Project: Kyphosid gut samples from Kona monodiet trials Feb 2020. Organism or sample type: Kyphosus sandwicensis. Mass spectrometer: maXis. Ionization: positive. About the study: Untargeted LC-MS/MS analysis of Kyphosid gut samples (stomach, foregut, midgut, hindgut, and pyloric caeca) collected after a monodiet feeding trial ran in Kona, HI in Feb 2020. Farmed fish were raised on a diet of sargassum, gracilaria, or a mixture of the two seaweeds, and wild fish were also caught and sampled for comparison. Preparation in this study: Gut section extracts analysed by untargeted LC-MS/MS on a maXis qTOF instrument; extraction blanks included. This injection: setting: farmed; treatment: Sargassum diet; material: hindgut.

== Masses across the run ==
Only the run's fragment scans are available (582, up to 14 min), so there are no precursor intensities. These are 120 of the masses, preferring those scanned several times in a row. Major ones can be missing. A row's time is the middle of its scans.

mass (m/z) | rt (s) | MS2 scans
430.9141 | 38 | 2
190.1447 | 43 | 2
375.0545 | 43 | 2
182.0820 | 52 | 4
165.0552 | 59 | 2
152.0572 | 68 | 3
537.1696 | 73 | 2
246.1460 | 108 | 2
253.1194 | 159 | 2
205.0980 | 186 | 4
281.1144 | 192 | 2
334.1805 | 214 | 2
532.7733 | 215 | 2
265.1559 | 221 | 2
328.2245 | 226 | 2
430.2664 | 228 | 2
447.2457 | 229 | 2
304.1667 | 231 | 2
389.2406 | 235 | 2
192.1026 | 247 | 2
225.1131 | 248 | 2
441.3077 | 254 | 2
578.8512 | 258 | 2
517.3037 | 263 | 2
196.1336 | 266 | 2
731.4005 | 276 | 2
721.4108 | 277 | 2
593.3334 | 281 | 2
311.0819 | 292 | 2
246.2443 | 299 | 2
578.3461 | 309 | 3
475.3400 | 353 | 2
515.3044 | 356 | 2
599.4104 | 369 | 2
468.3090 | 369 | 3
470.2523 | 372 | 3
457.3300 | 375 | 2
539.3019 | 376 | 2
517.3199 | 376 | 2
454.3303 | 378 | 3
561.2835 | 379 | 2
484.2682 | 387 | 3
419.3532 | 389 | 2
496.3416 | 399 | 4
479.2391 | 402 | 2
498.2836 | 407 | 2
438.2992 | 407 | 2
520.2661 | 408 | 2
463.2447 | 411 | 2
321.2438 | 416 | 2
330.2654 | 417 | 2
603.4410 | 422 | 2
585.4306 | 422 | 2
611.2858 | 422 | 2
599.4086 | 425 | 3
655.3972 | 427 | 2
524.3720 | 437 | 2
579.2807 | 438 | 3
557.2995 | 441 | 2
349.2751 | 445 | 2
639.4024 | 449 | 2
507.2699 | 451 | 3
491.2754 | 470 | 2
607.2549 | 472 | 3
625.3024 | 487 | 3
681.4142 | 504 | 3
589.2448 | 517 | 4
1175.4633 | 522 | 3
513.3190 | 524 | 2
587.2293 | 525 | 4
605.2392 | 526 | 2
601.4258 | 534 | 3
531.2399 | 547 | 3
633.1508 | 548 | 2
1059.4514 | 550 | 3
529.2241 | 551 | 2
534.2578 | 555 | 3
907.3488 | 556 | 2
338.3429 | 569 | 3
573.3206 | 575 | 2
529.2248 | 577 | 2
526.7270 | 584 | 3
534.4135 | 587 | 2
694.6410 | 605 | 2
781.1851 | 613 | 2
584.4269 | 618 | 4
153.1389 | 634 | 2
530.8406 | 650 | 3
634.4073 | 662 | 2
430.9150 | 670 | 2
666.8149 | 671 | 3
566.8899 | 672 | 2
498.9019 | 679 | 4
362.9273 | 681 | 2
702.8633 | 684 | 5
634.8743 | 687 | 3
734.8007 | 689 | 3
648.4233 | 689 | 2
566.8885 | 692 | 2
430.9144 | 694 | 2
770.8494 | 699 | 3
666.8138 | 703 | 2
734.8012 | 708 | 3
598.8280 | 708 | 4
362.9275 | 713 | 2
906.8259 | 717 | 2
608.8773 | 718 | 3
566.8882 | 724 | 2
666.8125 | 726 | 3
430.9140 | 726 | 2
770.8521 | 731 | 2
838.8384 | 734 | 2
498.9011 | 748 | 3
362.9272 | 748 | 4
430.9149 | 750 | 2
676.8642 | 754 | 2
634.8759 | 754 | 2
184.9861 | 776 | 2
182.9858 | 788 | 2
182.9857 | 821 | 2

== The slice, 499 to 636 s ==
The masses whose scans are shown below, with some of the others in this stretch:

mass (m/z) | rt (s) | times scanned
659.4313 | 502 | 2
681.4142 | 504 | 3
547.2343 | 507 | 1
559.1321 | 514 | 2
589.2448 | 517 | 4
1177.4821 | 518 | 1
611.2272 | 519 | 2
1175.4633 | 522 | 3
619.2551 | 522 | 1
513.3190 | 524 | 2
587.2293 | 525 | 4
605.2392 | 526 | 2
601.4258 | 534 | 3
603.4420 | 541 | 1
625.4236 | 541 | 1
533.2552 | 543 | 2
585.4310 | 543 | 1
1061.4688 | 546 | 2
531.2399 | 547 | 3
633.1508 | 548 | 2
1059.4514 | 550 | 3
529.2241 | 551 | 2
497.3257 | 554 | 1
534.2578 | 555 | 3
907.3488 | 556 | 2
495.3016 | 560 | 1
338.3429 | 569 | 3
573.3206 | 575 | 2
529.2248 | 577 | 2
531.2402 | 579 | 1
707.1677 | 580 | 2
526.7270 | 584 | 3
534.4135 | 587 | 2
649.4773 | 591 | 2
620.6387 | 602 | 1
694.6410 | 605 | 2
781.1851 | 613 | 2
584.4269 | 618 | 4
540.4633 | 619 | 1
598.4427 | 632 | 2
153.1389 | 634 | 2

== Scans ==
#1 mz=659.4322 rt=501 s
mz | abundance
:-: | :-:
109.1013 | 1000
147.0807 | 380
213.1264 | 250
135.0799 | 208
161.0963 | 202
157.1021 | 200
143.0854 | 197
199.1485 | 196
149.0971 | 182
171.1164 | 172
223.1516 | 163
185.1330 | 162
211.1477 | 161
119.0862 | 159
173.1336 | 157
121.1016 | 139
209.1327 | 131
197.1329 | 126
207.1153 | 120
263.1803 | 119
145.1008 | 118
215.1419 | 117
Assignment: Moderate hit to Fucoxanthin, CC(=O)OC1CC(C)(C)C(=C=CC(C)=CC=CC(C)=CC=CC=C(C)C=CC=C(C)C(=O)CC23OC2(C)CC(O)CC3(C)C)C(C)(O)C1; C42H58O6 as [M+H]+. The formula is firmer than the structure. Compound class: Prenol lipids.
Peaks:
- 263.1803 C20H23+
- 213.1264 C15H17O+
- 211.1477 C16H19+
- 209.1327 C16H17+
- 199.1485 C15H19+
- 197.1329 C15H17+
- 185.1330 C14H17+
- 171.1164 C13H15+
- 161.0963 C11H13O+
- 157.1021 C12H13+
- 147.0807 C10H11O+
- 145.1008 C11H13+
- 143.0854 C11H11+
- 135.0799 C9H11O+
- 121.1016 C9H13+
- 119.0862 C9H11+
- 109.1013 C8H13+

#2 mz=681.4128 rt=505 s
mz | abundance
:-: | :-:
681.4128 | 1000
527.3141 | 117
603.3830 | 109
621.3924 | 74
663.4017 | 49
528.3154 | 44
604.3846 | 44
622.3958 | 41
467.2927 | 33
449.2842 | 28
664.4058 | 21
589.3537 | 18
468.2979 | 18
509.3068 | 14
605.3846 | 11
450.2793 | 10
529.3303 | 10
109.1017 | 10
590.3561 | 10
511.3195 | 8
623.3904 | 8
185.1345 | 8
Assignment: Appears at about the same time as scan 1, and together they fit one molecule, C42H58O6, as [M+H]+ there and [M+Na]+ here. [M+Na]+ of C42H58O6, probably Fucoxanthin, CC(=O)OC1CC(C)(C)C(=C=CC(C)=CC=CC(C)=CC=CC=C(C)C=CC=C(C)C(=O)CC23OC2(C)CC(O)CC3(C)C)C(C)(O)C1. (p = 0.80). Likely class: Prenol lipids.
Structure candidates for C42H58O6 [M+Na]+, most likely first:
- 0.80 Fucoxanthin, CC(=O)OC1CC(C)(C)C(=C=CC(C)=CC=CC(C)=CC=CC=C(C)C=CC=C(C)C(=O)CC23OC2(C)CC(O)CC3(C)C)C(C)(O)C1
- 0.03 CC(=O)OC1CC(C)(C)C2(C=CC(C)=CC=CC(C)=CC=CC=C(C)C=CC=C(C)C(=O)CC34OC3(C)CC(O)CC4(C)C)OC2(C)C1
- 0.17 not listed
Peaks:
- 681.4128 C42H58NaO6+ precursor
- 663.4017 C42H56NaO5+ (H2O lost)
- 621.3924 C40H54NaO4+ (C2H4O2 lost)
- 589.3537 C37H49O6+ (C5H9Na lost)
- 509.3068 C35H41O3+
- 468.2979 C31H41NaO2+•
- 449.2842 C33H37O+
- 109.1017 C8H13+

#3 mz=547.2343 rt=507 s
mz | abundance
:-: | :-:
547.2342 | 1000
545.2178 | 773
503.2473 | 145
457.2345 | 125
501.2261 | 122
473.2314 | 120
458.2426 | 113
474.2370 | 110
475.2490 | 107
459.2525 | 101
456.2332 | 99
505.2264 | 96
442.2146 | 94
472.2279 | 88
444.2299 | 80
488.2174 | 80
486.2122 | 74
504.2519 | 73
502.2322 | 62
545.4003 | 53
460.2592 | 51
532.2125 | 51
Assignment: Losses from the precursor: CH2O2 to 501.2261, C2H2O3 to 473.2314.

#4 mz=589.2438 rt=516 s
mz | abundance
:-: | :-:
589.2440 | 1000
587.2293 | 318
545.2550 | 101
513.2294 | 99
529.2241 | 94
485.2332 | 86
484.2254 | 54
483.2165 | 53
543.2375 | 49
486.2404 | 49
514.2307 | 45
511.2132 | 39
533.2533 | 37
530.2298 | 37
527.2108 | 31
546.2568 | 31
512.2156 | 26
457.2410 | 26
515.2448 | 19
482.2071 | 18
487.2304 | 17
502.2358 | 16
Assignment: Best ion formula, uncertain: C35H33N4O5+. (p = 0.58).
Structure candidates for C35H32N4O5 [M+H]+, most likely first:
- 0.47 C=Cc1c(C)c2cc3nc(c4c5[nH]c(cc6nc(cc1[nH]2)C(C)=C6CC)c(C)c5C(=O)C4C(=O)OC)C(C=CC(=O)O)=C3C
- 0.53 not listed
Peaks:
- 589.2440 C35H33N4O5+ precursor
- 545.2550 C34H33N4O3+ (CO2 lost)
- 543.2375 C34H31N4O3+ (CH2O2 lost)
- 533.2533 C33H33N4O3+ (C2O2 lost)
- 529.2241 C33H29N4O3+ (C2H4O2 lost)
- 515.2448 C33H31N4O2+ (C2H2O3 lost)
- 513.2294 C33H29N4O2+ (C2H4O3 lost)
- 512.2156 C30H30N3O5+ (C5H3N lost)
- 511.2132 C33H27N4O2+ (C2H6O3 lost)
- 482.2071 C29H28N3O4+

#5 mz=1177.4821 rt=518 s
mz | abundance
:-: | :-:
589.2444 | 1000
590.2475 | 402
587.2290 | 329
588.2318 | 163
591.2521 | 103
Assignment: Best ion formula, uncertain: C70H65N8O10+. This ion alone may not settle the call. Much of the strong signal is not assigned to this ion.

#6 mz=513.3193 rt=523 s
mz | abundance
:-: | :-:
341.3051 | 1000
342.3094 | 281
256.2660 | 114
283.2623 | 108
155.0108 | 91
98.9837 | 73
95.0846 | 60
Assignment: A weak lead: LPG 18:0, C24H49O9P, [M+H]+. A better scan would help confirm this. (p = 0.60).
Peaks:
- 341.3051 C21H41O3+
- 283.2623 C18H35O2+
- 155.0108 C3H8O5P+
- 98.9837 H4O4P+
- 95.0846 C7H11+

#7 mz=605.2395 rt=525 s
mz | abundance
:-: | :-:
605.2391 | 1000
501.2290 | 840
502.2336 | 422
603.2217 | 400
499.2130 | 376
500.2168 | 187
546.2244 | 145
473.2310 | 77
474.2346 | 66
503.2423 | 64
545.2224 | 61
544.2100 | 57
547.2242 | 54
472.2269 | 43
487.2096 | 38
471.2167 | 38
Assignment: Best ion formula, uncertain: C35H33N4O6+. (p = 0.54). Likely class: Tetrapyrroles and derivatives.
Structure candidates for C35H32N4O6 [M+H]+, most likely first:
- 0.42 C=Cc1c(C)c2cc3nc(c4c5[nH]c(cc6nc(cc1[nH]2)C(C)=C6CC)c(C)c5C(=O)C4(O)C(=O)OC)C(C=CC(=O)O)=C3C
- 0.58 not listed
Peaks:
- 605.2391 C35H33N4O6+ precursor
- 547.2242 C34H31N2O5+ (CH2N2O lost)
- 546.2244 C33H30N4O4+•
- 503.2423 C32H31N4O2+
- 472.2269 C33H30NO2+

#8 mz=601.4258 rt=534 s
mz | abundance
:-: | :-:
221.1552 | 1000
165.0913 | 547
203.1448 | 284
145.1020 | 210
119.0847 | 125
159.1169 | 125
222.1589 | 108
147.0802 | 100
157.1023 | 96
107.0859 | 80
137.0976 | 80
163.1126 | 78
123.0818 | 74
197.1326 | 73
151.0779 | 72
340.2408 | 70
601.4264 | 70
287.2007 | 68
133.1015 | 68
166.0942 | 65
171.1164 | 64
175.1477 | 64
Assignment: Best ion formula, uncertain: C40H57O4+. A better scan would help confirm this.

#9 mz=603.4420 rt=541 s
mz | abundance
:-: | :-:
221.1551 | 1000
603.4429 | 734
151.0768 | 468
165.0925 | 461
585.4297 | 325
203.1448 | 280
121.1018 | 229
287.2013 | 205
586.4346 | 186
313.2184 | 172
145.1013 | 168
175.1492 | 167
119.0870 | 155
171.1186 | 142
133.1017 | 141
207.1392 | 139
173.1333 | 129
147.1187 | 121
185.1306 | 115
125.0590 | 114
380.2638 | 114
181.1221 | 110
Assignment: Best ion formula, uncertain: C40H59O4+. This ion alone may not settle the call.

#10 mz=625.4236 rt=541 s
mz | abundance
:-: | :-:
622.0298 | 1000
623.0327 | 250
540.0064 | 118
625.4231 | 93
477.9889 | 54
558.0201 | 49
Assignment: Best ion formula, uncertain: C40H58NaO4+. This ion alone may not settle the call. Much of the strong signal is not assigned to this ion.

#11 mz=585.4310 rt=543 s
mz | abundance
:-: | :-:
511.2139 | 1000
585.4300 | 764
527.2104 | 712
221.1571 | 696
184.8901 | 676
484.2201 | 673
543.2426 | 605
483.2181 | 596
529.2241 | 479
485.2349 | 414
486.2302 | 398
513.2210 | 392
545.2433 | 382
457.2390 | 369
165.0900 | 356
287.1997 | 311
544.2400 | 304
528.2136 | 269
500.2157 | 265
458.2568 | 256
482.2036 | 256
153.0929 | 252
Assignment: Best ion formula, uncertain: C40H57O3+. This ion alone may not settle the call. Much of the strong signal is not assigned to this ion.

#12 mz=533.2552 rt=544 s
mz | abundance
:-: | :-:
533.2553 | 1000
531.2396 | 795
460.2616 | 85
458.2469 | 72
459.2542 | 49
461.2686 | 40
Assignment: Formula candidates: C20H41N2O14+, score 0.13.

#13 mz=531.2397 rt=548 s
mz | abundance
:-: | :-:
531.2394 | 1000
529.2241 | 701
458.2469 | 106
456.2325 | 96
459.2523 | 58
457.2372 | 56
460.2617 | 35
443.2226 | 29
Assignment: Formula candidates: C27H40NaO7S+, score 0.22; C33H31N4O3+, score 0.11.

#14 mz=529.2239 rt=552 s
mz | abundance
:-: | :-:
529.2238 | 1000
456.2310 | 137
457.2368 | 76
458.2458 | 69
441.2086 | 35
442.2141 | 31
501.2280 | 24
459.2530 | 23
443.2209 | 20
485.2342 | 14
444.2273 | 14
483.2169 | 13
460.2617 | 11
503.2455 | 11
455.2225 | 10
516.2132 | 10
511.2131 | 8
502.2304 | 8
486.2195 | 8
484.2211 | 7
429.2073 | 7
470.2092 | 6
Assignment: Losses from the precursor: CO to 501.2280, C3H2O3 to 443.2209.

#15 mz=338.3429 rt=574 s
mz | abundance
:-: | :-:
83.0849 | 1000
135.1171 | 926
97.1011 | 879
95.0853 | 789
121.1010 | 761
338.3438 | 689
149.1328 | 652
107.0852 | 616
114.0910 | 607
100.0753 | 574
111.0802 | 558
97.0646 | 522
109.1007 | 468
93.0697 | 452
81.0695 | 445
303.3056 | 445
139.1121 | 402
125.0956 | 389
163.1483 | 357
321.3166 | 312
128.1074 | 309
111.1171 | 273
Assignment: Lipid FA 22:1 amide (C22H43NO, [M+H]+), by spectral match. Class: fatty acid amide.
Peaks:
- 338.3438 C22H44NO+ precursor
- 321.3166 C22H41O+ (NH3 lost)
- 303.3056 C22H39+ (H2O + NH3 lost)
- 163.1483 C12H19+
- 149.1328 C11H17+
- 139.1121 C9H15O+
- 135.1171 C10H15+
- 128.1074 C7H14NO+
- 125.0956 C8H13O+
- 121.1010 C9H13+
- 114.0910 C6H12NO+
- 111.1171 C8H15+
- 111.0802 C7H11O+
- 109.1007 C8H13+
- 107.0852 C8H11+
- 100.0753 C5H10NO+
- 97.1011 C7H13+
- 97.0646 C6H9O+
- 95.0853 C7H11+
- 93.0697 C7H9+
- 83.0849 C6H11+
- 81.0695 C6H9+

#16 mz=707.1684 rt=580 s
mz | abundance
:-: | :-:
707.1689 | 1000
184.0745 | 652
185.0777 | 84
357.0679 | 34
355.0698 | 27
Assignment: Likely siloxane background ion. A better scan would help confirm this. (p = 0.83)

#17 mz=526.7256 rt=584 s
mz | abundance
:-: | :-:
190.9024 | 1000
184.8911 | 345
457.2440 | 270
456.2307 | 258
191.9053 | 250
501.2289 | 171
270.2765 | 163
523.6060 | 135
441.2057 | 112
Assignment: Likely inorganic or metal-containing ion. A better scan would help confirm this. (p = 0.77)

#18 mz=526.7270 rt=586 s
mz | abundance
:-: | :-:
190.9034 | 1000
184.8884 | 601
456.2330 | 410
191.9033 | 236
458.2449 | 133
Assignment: Likely inorganic or metal-containing ion. (p = 0.65)

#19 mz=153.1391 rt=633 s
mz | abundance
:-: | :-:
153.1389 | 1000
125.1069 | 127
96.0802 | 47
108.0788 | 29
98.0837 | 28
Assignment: Ion formula C9H17N2+; adduct and structure open. (p = 1.00). Likely class: Azepanes.
Peaks:
- 153.1389 C9H17N2+ precursor
- 125.1069 C7H13N2+ (C2H4 lost)
- 96.0802 C6H10N+ (C3H7N lost)

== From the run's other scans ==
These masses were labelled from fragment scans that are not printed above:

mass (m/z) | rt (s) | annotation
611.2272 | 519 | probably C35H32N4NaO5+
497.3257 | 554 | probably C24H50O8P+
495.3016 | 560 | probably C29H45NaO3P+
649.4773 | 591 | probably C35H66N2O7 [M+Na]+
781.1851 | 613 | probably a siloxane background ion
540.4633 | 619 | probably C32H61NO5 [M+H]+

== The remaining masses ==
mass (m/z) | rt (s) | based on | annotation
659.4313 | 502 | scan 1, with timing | probably [M+H]+ of the molecule that gives 681.4142 (likely Fucoxanthin)
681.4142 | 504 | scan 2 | likely Fucoxanthin, C42H58O6 [M+Na]+
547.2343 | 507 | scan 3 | unknown
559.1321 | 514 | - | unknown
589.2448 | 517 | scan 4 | tentatively C35H33N4O5+
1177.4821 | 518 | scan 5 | tentatively C70H65N8O10+ (the spectrum may be mixed)
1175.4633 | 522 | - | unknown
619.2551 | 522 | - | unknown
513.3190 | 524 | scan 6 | tentatively LPG 18:0, C24H49O9P [M+H]+
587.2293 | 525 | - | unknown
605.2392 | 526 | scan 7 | tentatively C35H33N4O6+
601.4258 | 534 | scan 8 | tentatively C40H57O4+
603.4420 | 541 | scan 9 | tentatively C40H59O4+
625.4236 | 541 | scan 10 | tentatively C40H58NaO4+ (the spectrum may be mixed)
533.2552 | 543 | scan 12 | unknown
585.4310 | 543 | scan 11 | tentatively C40H57O3+ (the spectrum may be mixed)
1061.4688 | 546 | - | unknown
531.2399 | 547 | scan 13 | unknown
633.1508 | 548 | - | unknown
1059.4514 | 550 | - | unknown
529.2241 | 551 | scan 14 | unknown
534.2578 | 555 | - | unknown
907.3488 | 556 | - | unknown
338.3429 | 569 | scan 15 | putatively FA 22:1 amide, C22H43NO [M+H]+, usually a lab contaminant
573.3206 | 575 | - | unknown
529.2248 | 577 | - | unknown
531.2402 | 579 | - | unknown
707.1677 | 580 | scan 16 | probably a siloxane background ion
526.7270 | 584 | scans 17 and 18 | probably an inorganic or metal-containing ion
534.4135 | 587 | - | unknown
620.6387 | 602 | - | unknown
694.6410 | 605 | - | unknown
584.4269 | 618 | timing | probably [M+2Na-H]+ of the molecule that gives 540.4633 (C32H61NO5)
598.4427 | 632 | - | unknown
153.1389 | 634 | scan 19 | C9H17N2+

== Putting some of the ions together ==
- At 504 s, 2 masses probably come from one molecule, likely Fucoxanthin (C42H58O6): 681.4142 [M+Na]+ and 659.4313 [M+H]+.
- At 619 s, 2 masses probably come from one molecule, C32H61NO5: 540.4633 [M+H]+ and 584.4269 [M+2Na-H]+.